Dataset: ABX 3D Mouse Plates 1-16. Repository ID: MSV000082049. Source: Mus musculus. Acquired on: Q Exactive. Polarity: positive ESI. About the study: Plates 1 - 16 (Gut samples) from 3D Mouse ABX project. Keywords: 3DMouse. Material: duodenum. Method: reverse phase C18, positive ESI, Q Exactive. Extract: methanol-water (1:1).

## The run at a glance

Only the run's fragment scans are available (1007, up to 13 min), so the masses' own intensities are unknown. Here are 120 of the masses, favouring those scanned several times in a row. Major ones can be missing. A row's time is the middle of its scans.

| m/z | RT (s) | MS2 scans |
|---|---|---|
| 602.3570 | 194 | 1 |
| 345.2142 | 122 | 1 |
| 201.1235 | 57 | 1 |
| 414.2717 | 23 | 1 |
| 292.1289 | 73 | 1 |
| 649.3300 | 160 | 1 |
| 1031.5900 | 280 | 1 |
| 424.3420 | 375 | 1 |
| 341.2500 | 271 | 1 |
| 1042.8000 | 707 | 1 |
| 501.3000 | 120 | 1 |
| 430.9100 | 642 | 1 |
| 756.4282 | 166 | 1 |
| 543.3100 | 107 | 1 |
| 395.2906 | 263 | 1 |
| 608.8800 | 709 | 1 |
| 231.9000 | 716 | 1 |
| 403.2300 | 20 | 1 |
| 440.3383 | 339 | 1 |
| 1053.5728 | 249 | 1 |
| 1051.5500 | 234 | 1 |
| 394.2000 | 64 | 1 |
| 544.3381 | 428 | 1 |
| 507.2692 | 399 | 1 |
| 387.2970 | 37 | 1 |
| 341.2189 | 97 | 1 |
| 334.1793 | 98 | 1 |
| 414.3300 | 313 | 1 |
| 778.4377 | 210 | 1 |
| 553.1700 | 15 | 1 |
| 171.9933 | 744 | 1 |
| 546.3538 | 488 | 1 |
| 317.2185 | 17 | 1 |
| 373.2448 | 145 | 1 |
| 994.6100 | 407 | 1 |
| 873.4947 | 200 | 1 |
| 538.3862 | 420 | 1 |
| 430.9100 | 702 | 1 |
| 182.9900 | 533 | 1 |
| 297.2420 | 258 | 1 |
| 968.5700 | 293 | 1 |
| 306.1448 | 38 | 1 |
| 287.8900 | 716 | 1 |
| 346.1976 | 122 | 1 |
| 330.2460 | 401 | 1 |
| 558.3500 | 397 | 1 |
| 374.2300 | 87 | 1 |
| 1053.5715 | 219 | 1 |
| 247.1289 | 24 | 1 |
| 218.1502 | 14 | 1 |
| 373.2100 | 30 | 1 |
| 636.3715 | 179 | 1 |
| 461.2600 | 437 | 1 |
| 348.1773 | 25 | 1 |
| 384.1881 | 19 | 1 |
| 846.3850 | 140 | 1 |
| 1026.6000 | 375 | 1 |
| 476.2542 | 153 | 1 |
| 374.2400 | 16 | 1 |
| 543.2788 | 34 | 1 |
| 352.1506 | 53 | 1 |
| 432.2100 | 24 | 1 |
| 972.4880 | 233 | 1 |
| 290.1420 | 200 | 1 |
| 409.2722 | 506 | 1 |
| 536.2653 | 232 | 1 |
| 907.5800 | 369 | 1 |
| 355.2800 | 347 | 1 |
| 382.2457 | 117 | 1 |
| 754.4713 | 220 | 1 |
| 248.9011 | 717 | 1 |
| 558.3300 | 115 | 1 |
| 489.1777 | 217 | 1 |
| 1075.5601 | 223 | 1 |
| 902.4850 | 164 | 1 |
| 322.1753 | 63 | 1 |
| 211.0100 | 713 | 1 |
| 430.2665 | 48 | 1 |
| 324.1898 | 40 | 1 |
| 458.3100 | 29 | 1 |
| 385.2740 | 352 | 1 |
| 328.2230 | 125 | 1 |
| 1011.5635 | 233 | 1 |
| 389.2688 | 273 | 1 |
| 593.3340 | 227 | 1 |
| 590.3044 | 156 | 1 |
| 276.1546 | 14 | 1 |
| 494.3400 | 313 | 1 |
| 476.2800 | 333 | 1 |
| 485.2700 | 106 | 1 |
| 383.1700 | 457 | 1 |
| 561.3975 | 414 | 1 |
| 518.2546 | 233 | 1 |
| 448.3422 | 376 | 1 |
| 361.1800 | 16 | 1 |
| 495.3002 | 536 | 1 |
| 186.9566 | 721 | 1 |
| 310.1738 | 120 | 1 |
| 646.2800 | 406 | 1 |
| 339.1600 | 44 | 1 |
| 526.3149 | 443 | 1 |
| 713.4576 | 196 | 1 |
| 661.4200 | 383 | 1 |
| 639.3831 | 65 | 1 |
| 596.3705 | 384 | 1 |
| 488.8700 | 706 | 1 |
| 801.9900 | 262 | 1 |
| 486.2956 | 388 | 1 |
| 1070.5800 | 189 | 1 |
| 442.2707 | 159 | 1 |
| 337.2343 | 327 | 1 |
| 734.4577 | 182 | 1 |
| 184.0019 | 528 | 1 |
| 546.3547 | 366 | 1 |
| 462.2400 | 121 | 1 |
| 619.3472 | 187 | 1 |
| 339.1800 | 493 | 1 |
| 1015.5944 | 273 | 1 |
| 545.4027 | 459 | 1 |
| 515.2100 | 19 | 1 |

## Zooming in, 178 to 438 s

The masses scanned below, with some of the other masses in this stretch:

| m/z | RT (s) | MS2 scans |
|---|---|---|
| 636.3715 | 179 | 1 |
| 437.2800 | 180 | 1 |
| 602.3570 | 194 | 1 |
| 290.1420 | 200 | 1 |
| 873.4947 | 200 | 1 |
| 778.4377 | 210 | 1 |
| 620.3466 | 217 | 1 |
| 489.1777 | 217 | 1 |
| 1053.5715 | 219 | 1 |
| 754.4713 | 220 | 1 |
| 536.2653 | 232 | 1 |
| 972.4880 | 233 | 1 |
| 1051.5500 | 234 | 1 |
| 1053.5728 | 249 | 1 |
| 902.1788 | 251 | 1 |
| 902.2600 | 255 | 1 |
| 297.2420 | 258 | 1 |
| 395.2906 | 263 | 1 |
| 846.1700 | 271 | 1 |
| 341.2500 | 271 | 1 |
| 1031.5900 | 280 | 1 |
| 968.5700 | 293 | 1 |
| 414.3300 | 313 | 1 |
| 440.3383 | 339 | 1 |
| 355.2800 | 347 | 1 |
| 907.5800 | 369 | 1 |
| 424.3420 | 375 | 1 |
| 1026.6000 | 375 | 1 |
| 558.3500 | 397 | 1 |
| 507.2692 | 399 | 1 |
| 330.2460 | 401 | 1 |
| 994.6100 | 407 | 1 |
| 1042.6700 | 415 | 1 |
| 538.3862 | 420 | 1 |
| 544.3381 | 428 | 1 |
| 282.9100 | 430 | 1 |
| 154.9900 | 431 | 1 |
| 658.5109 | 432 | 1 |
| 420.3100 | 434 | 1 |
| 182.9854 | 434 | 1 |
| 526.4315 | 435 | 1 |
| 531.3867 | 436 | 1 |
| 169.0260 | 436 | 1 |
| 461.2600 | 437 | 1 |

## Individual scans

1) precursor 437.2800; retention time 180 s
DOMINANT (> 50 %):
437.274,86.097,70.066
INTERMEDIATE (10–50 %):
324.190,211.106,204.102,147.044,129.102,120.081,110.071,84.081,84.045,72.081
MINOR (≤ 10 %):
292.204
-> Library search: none. Candidate ion formulas, none certain: C27H37N2O3+ 0.40. Small ions: 120.081 C8H10N+, 110.071 C5H8N3+, 86.097 C5H12N+, 84.081 C5H10N+, 84.045 C4H6NO+, 72.081 C4H10N+, 70.066 C4H8N+. Often a marker: 120.081 (phenylalanine immonium), 110.071 (histidine immonium), 86.097 (leucine or isoleucine immonium); isomers are possible.

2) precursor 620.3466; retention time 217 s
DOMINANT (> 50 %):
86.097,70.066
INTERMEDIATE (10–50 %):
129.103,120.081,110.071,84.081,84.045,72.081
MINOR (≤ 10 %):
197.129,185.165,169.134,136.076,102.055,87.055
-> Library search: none. No formula scored well. Small ions: 169.134 C9H17N2O+, 136.076 C8H10NO+, 120.081 C8H10N+, 110.071 C5H8N3+, 102.055 C4H8NO2+, 86.097 C5H12N+, 84.081 C5H10N+, 84.045 C4H6NO+, 72.081 C4H10N+, 70.066 C4H8N+. Often a marker: 120.081 (phenylalanine immonium), 86.097 (leucine or isoleucine immonium), 70.066 (proline immonium); isomers are possible.

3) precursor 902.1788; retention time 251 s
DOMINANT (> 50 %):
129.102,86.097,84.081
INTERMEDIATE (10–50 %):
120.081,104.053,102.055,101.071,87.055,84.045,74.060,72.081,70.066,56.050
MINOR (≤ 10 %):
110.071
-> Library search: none. No formula scored well. Small ions: 120.081 C8H10N+, 110.071 C5H8N3+, 102.055 C4H8NO2+, 101.071 C4H9N2O+, 87.055 C3H7N2O+, 86.097 C5H12N+, 84.081 C5H10N+, 84.045 C4H6NO+, 74.060 C3H8NO+, 72.081 C4H10N+, 70.066 C4H8N+, 56.050 C3H6N+. Often a marker: 120.081 (phenylalanine immonium), 86.097 (leucine or isoleucine immonium), 84.081 (lysine or pipecolate immonium); isomers are possible.

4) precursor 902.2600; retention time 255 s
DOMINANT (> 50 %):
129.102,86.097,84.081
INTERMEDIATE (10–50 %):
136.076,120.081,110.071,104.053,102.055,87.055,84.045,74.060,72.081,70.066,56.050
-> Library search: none. No formula scored well. Small ions: 136.076 C8H10NO+, 120.081 C8H10N+, 110.071 C5H8N3+, 102.055 C4H8NO2+, 87.055 C3H7N2O+, 86.097 C5H12N+, 84.081 C5H10N+, 84.045 C4H6NO+, 74.060 C3H8NO+, 72.081 C4H10N+, 70.066 C4H8N+, 56.050 C3H6N+. Often a marker: 136.076 (tyrosine immonium), 120.081 (phenylalanine immonium), 86.097 (leucine or isoleucine immonium); isomers are possible.

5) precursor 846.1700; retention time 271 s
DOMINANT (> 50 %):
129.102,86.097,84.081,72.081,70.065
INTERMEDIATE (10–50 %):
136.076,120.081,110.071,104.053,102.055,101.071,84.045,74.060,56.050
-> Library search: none. No formula scored well. Small ions: 120.081 C8H10N+, 110.071 C5H8N3+, 102.055 C4H8NO2+, 101.071 C4H9N2O+, 86.097 C5H12N+, 84.081 C5H10N+, 84.045 C4H6NO+, 74.060 C3H8NO+, 72.081 C4H10N+, 70.065 C4H8N+, 56.050 C3H6N+. Often a marker: 120.081 (phenylalanine immonium), 110.071 (histidine immonium), 86.097 (leucine or isoleucine immonium); isomers are possible.

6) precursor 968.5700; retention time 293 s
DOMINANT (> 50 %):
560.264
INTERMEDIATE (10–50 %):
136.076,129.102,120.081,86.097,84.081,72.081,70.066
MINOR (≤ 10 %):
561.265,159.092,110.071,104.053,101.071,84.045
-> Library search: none. No formula scored well. Small ions: 159.092 C10H11N2+, 136.076 C8H10NO+, 120.081 C8H10N+, 110.071 C5H8N3+, 101.071 C4H9N2O+, 86.097 C5H12N+, 84.081 C5H10N+, 84.045 C4H6NO+, 72.081 C4H10N+, 70.066 C4H8N+. Often a marker: 120.081 (phenylalanine immonium), 86.097 (leucine or isoleucine immonium), 84.081 (lysine or pipecolate immonium); isomers are possible.

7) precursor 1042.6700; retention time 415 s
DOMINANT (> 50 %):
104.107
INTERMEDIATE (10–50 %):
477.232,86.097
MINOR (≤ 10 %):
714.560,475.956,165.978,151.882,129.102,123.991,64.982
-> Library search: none. No formula scored well. Small ions: 104.107 C5H14NO+, 86.097 C5H12N+. Often a marker: 104.107 (choline); isomers are possible.

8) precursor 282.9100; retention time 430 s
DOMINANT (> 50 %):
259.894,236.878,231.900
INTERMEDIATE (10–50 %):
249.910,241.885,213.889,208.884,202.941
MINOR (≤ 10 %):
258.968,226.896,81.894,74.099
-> Likely inorganic or metal-containing ion.

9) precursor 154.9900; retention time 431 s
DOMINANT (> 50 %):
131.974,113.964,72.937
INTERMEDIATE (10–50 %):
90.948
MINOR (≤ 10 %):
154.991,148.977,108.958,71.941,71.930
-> Likely inorganic or metal-containing ion.

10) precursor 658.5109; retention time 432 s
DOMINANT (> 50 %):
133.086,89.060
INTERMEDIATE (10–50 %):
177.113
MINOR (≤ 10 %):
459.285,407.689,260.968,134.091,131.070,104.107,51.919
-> Ion C33H72NO11+, likely [M+NH4]+ of C33H68O11; structure open. Likely class: Organooxygen compounds.
Assigned peaks: 177.113 C8H17O4+; 133.086 C6H13O3+; 89.060 C4H9O2+
Structure candidates for C33H68O11 [M+NH4]+, most likely first: C13-Alcohol-10-ethoxylate, CCCCCCCCCCCCCOCCOCCOCCOCCOCCOCCOCCOCCOCCOCCO: 23%; CCCCCCCCCCCC(C)OCCOCCOCCOCCOCCOCCOCCOCCOCCOCCO: 20%; CC(C)CCCCCCCCCCOCCOCCOCCOCCOCCOCCOCCOCCOCCOCCO: 5%; not listed: 52%

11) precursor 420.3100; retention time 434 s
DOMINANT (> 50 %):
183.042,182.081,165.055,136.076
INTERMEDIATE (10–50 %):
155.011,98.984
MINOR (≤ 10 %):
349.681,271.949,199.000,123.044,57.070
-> [M+H]+ of C25H41NO4; probably Tyr-C16:0, CCCCCCCCCCCCCCCC(=O)NC(Cc1ccc(O)cc1)C(=O)O or a near isomer.
Assigned peaks: 182.081 C9H12NO3+; 165.055 C9H9O3+; 136.076 C8H10NO+; 123.044 C7H7O2+; 57.070 C4H9+

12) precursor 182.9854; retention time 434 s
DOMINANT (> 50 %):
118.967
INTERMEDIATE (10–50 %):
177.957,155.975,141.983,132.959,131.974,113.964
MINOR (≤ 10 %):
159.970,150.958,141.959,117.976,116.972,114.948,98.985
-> Likely inorganic or metal-containing ion.

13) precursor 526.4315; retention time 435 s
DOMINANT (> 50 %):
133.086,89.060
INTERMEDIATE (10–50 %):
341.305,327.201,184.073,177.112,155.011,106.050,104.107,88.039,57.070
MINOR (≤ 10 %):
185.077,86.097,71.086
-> Ion formula probably C27H60NO8+.
Assigned peaks: 327.201 C14H31O8+; 71.086 C5H11+; 57.070 C4H9+

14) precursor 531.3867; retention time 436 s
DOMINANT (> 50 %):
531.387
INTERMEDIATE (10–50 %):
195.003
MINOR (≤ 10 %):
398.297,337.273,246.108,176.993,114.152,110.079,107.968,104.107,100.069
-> Ion formula probably C27H56NaO8+. Another ion of the same compound would help confirm this.

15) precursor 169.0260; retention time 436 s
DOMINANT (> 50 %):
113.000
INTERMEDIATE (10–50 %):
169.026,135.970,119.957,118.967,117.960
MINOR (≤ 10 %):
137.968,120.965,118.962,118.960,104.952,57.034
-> Ion C4H10O5P+, likely [M+H]+ of C4H9O5P; structure open. Likely class: Organic phosphoric acids and derivatives. A better scan would help confirm this.
Assigned peaks: 169.026 C4H10O5P+ (precursor); 113.000 CH6O4P+; 57.034 C3H5O+
Structure candidates for C4H9O5P [M+H]+, most likely first: methyl oxiran-2-ylmethyl hydrogen phosphate, COP(=O)(O)OCC1CO1: 12%; COP1(=O)OCC(O)CO1: 3%; not listed: 85%

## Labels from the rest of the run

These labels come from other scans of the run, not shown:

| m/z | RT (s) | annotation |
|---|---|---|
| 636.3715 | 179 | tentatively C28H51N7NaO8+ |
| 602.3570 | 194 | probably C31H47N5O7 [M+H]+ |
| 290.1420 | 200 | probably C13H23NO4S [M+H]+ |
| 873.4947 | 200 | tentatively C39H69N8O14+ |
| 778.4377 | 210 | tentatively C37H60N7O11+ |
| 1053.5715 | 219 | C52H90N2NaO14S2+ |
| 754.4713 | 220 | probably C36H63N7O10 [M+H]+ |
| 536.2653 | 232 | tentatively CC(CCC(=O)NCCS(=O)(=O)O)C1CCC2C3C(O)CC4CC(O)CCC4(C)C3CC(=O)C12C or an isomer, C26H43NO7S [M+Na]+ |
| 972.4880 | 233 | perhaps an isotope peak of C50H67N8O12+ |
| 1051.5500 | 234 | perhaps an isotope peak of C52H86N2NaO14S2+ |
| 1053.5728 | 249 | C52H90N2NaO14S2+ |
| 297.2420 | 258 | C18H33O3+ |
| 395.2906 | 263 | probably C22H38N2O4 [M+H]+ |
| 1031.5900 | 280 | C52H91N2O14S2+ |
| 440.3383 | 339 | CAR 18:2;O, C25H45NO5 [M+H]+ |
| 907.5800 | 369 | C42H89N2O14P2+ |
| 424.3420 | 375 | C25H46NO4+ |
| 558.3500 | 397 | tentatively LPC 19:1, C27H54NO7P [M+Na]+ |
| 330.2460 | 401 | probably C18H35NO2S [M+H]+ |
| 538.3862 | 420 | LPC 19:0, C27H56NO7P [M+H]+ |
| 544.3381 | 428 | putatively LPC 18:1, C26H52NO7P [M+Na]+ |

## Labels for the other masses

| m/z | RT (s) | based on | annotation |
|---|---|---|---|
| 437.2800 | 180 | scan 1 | unlabelled |
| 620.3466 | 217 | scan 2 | unlabelled |
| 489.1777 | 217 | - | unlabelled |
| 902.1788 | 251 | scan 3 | unlabelled |
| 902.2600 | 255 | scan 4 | unlabelled |
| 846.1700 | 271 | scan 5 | unlabelled |
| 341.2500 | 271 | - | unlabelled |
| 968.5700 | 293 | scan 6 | unlabelled |
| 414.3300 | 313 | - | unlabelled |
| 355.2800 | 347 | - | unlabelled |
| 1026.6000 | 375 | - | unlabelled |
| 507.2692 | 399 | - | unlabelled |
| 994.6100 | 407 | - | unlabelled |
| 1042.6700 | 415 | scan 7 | unlabelled |
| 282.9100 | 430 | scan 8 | probably an inorganic or metal-containing ion |
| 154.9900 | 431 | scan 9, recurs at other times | probably an inorganic or metal-containing ion (perhaps background, or a peak's tail) |
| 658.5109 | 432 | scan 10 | probably C33H68O11 [M+NH4]+ |
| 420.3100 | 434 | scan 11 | likely Tyr-C16:0 or an isomer, C25H41NO4 [M+H]+ |
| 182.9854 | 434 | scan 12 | probably an inorganic or metal-containing ion |
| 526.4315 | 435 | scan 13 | tentatively C27H60NO8+ |
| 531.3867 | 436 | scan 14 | tentatively C27H56NaO8+ |
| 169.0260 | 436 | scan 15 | probably C4H9O5P [M+H]+ |
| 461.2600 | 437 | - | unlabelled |